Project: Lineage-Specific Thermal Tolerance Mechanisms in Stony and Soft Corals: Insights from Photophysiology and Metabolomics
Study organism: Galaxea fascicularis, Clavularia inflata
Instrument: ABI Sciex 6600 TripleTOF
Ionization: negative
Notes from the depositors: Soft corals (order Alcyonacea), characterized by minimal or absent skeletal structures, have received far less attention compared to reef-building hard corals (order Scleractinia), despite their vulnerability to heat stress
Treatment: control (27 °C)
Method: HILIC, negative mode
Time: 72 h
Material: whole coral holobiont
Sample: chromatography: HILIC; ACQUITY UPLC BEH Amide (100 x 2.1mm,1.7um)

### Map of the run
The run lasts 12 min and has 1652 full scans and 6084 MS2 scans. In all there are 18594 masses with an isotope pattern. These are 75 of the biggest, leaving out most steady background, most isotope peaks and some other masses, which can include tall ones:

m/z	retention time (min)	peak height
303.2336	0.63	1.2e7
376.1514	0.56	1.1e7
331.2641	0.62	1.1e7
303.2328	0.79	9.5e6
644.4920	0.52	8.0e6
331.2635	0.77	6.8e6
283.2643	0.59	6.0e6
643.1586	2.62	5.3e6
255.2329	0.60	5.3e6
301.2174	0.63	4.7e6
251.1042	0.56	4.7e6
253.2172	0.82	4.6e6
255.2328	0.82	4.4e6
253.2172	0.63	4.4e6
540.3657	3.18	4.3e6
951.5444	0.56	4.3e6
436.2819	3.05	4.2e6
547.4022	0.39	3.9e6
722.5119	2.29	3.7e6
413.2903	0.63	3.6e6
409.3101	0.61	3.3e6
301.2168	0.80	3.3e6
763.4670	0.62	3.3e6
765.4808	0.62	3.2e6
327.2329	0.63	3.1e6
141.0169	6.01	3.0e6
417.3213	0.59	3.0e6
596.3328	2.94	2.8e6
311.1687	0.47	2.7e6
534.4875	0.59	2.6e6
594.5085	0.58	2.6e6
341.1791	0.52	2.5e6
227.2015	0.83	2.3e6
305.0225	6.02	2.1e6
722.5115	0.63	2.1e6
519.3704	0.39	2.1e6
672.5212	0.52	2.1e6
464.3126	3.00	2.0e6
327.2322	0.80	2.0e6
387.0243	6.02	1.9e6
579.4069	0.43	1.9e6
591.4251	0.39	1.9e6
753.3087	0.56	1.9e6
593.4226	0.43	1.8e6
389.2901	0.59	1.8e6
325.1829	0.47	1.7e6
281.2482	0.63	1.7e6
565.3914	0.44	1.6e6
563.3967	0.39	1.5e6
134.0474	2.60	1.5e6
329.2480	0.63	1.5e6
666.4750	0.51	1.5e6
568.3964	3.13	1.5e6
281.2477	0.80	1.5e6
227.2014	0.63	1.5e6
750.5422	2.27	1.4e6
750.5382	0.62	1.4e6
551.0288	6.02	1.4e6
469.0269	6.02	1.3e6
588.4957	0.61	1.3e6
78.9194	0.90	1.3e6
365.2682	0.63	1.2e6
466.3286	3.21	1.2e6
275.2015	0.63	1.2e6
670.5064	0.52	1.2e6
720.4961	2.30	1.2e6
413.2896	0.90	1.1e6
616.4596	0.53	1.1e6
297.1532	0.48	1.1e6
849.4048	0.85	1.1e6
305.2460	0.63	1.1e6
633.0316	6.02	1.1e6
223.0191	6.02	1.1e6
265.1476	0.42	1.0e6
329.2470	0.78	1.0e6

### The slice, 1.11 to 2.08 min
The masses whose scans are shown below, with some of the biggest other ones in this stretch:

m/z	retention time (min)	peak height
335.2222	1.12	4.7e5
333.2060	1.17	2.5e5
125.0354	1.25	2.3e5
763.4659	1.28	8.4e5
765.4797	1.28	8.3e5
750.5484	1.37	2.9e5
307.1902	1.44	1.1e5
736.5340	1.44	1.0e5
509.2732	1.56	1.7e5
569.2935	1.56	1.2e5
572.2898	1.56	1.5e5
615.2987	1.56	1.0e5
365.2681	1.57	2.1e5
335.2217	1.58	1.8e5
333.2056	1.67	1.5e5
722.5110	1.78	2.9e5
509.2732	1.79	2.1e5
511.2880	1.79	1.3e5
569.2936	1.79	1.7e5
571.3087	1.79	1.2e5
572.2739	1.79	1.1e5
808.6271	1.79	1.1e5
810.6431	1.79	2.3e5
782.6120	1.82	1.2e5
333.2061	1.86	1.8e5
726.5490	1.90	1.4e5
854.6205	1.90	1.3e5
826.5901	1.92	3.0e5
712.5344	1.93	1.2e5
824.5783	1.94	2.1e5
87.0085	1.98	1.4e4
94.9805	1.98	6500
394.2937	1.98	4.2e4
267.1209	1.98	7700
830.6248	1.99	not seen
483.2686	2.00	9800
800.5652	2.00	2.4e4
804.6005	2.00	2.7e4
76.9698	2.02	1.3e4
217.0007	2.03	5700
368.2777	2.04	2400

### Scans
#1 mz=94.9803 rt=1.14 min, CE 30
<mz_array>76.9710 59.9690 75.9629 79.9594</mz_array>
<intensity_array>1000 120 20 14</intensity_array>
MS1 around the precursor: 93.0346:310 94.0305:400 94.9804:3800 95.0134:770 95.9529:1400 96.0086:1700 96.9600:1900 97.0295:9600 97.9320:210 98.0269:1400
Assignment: The ion is CH3O3S-.
Chance of each structure for CH4O3S [M-H]-:
  0.06 Methanesulfonic acid, CS(=O)(=O)O
  0.04 hydroxymethanesulfinic acid, O=S(O)CO
  0.03 sulfanylmethanetriol, OC(O)(O)S
  0.87 none of these
Peak formulas, by exact mass:
  m/z 76.9710 CHO2S- (H2O lost)

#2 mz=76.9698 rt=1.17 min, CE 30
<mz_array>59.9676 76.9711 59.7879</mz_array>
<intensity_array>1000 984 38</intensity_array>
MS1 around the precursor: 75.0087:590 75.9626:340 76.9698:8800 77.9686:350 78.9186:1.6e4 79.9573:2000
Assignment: The ion is CHO2S-. Another ion of the same compound would help confirm this.

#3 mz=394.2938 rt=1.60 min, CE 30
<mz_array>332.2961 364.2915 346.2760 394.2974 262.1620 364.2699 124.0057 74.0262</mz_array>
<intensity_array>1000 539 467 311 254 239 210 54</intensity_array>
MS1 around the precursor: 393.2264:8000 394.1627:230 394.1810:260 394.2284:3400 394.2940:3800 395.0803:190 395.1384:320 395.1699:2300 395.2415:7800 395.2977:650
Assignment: C23H40NO4-; most likely C23H41NO4 as [M-H]-. No structure assigned. The spectrum may be mixed.
Peak formulas, by exact mass:
  m/z 332.2961 C22H38NO- (CH2O3 lost)
  m/z 346.2760 C22H36NO2- (CH4O2 lost)
  m/z 394.2974 C23H40NO4- (precursor)

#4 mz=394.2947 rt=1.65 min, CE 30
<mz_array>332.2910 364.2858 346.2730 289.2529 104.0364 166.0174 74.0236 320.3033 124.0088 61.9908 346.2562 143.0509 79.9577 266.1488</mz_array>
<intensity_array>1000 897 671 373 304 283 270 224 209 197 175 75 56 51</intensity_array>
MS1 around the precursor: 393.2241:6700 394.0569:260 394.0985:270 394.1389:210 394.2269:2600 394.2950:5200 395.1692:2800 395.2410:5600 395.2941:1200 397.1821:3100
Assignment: The ion is C23H40NO4-.

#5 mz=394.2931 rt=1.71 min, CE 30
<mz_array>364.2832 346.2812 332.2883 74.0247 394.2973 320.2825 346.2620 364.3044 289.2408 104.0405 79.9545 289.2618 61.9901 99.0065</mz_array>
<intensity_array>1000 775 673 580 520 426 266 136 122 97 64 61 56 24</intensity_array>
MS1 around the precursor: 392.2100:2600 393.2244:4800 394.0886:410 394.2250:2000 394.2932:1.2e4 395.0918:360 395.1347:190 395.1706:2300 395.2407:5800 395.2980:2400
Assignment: Best ion formula, uncertain: C23H40NO4-. This scan alone may not settle the call.

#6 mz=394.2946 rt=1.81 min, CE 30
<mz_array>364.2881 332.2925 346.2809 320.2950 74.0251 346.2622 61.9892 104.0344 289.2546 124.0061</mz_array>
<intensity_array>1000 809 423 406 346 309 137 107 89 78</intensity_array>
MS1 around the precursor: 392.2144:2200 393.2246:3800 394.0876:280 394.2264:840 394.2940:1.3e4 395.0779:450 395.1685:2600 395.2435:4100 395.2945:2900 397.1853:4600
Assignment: The ion is C23H40NO4-.

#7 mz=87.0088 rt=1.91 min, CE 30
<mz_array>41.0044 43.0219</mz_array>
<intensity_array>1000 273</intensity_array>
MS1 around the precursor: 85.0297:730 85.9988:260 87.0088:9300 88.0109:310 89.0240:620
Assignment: Best ion formula, uncertain: C3H3O3-. Possibly formed in the source.
Peak formulas, by exact mass:
  m/z 41.0044 C2HO- (CH2O2 lost)

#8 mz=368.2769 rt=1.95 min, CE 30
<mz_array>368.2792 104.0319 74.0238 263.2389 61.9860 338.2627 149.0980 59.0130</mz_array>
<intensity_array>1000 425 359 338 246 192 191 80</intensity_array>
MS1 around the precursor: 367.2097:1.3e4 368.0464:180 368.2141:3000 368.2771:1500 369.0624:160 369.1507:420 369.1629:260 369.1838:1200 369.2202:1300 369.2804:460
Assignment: The ion is C21H38NO4-. Likely class: Carboxylic acids and derivatives. This scan alone may not settle the call. The spectrum may be mixed.
Peak formulas, by exact mass:
  m/z 59.0130 C2H3O2-
  m/z 74.0238 C2H4NO2-
  m/z 149.0980 C10H13O-
  m/z 263.2389 C18H31O-
  m/z 368.2792 C21H38NO4- (precursor)

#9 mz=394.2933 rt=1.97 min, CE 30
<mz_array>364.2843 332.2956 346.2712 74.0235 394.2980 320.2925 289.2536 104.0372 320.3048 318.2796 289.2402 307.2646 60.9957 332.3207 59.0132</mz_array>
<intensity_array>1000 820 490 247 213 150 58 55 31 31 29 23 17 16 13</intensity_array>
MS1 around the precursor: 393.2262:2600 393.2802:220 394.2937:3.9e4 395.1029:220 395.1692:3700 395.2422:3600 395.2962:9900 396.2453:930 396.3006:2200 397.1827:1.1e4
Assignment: C23H40NO4-; most likely C23H41NO4 as [M-H]-. No structure assigned. Likely class: Carboxylic acids and derivatives.
Peak formulas, by exact mass:
  m/z 289.2536 C20H33O-
  m/z 332.2956 C22H38NO- (CH2O3 lost)
  m/z 364.2843 C22H38NO3- (CH2O lost)
  m/z 394.2980 C23H40NO4- (precursor)

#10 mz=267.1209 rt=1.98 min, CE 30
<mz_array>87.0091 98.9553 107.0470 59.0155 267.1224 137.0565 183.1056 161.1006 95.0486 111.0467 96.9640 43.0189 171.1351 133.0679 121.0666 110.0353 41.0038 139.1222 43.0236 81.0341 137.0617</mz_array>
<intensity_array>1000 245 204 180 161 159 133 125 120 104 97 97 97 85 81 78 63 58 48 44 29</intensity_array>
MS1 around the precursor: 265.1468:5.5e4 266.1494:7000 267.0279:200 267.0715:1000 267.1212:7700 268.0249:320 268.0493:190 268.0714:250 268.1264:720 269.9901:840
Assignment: Low-mass fragments fit 110.0353 C4H4N3O-, 87.0091 C3H3O3-, 43.0189 C2H3O-, 41.0038 C2HO-. No confident formula. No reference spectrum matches.

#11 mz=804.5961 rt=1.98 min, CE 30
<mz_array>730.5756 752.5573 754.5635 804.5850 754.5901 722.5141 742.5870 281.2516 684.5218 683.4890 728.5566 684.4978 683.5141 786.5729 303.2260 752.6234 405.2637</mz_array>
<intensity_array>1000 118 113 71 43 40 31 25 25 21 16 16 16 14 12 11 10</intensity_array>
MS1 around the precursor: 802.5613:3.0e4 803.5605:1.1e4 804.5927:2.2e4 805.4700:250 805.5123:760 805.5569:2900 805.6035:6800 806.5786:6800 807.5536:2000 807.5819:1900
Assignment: Probably HexCer 39:2;O3, C45H85NO9, as [M+Na-2H]-. Another ion of the same compound would help confirm this.
Peak formulas, by exact mass:
  m/z 722.5141 C39H73NNaO9- (C6H10 lost)

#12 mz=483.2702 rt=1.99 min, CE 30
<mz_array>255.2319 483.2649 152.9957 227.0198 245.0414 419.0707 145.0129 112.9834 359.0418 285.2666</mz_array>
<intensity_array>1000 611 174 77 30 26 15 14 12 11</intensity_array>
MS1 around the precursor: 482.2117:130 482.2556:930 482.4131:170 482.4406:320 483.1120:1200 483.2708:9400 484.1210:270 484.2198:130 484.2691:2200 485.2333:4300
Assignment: LPG 16:0, C22H45O9P, [M-H]-; lysophosphatidylglycerol by its class-specific fragments. The spectrum gives chain length, not branching or attachment site.
Peak formulas, by exact mass:
  m/z 152.9957 C3H6O5P-
  m/z 255.2319 C16H31O2-

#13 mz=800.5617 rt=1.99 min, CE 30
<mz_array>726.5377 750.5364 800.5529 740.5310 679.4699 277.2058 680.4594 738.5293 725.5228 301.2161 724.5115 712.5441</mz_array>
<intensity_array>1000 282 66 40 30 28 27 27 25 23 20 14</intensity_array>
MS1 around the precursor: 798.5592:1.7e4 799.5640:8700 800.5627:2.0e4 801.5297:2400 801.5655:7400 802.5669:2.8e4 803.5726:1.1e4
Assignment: Best ion formula, uncertain: C44H81NO9P-. The selected precursor is its M+2 isotope peak.

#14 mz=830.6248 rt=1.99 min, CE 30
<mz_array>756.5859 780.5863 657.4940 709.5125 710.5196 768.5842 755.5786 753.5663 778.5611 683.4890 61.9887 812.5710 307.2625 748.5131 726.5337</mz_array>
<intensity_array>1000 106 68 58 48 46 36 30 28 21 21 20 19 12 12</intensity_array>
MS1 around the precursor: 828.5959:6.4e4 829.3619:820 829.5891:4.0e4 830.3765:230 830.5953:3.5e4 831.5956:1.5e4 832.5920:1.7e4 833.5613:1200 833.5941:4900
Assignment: Best ion formula, uncertain: C46H89NO9P-.
Peak formulas, by exact mass:
  m/z 756.5859 C43H83NO7P- (C3H6O2 lost)
  m/z 780.5863 C45H83NO7P-

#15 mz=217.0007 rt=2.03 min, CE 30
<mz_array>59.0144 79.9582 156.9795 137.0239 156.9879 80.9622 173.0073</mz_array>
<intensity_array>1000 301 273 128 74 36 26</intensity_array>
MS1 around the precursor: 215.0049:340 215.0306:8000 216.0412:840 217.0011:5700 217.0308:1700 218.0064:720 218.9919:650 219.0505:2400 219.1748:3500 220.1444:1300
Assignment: Best ion formula, uncertain: C7H6ClN2O4-.
Peak formulas, by exact mass:
  m/z 59.0144 C2H3O2-
  m/z 137.0239 C7H5O3- (HClN2O lost)

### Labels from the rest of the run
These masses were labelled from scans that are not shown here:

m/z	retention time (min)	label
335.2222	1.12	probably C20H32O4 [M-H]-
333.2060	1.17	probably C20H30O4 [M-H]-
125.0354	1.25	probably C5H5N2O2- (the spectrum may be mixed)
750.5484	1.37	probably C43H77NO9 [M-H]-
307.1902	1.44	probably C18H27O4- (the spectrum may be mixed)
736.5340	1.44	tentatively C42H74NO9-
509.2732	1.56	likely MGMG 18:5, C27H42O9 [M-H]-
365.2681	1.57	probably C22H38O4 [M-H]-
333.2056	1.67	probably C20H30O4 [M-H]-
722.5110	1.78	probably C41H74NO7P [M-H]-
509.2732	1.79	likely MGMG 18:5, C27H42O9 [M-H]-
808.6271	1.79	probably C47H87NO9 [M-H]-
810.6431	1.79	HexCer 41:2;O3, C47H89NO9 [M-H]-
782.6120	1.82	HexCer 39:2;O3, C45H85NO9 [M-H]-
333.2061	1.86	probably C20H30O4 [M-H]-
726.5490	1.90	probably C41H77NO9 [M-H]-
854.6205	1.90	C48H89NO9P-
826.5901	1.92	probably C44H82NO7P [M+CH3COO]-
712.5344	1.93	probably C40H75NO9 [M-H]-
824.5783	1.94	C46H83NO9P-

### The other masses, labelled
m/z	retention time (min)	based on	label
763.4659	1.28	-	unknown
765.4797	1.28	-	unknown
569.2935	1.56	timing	probably [M+CH3COO]- of the molecule that gives 509.2732 (likely MGMG 18:5)
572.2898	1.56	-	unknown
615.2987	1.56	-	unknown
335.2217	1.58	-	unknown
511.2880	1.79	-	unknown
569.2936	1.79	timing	probably [M+CH3COO]- of the molecule that gives 509.2732 (likely MGMG 18:5)
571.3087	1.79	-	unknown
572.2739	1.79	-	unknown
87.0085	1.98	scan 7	tentatively C3H3O3-
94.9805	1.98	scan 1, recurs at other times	CH3O3S- (perhaps background, or a peak's tail)
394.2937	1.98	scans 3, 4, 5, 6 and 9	probably C23H41NO4 [M-H]- (the spectrum may be mixed)
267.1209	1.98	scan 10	unknown
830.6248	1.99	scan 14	tentatively C46H89NO9P- (not in the survey scan, so doubtful)
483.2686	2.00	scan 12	LPG 16:0, C22H45O9P [M-H]-
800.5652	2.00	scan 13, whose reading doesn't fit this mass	unknown
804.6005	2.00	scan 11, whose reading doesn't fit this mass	unknown
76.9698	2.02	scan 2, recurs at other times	probably CHO2S- (perhaps background, or a peak's tail)
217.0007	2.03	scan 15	tentatively C7H6ClN2O4-
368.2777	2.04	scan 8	probably C21H38NO4- (the spectrum may be mixed)

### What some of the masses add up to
- At 1.56 min, 2 masses probably come from one molecule, likely MGMG 18:5 (C27H42O9): 509.2732 [M-H]- and 569.2935 [M+CH3COO]-.
- At 1.79 min, 2 masses probably come from one molecule, likely MGMG 18:5 (C27H42O9): 509.2732 [M-H]- and 569.2936 [M+CH3COO]-.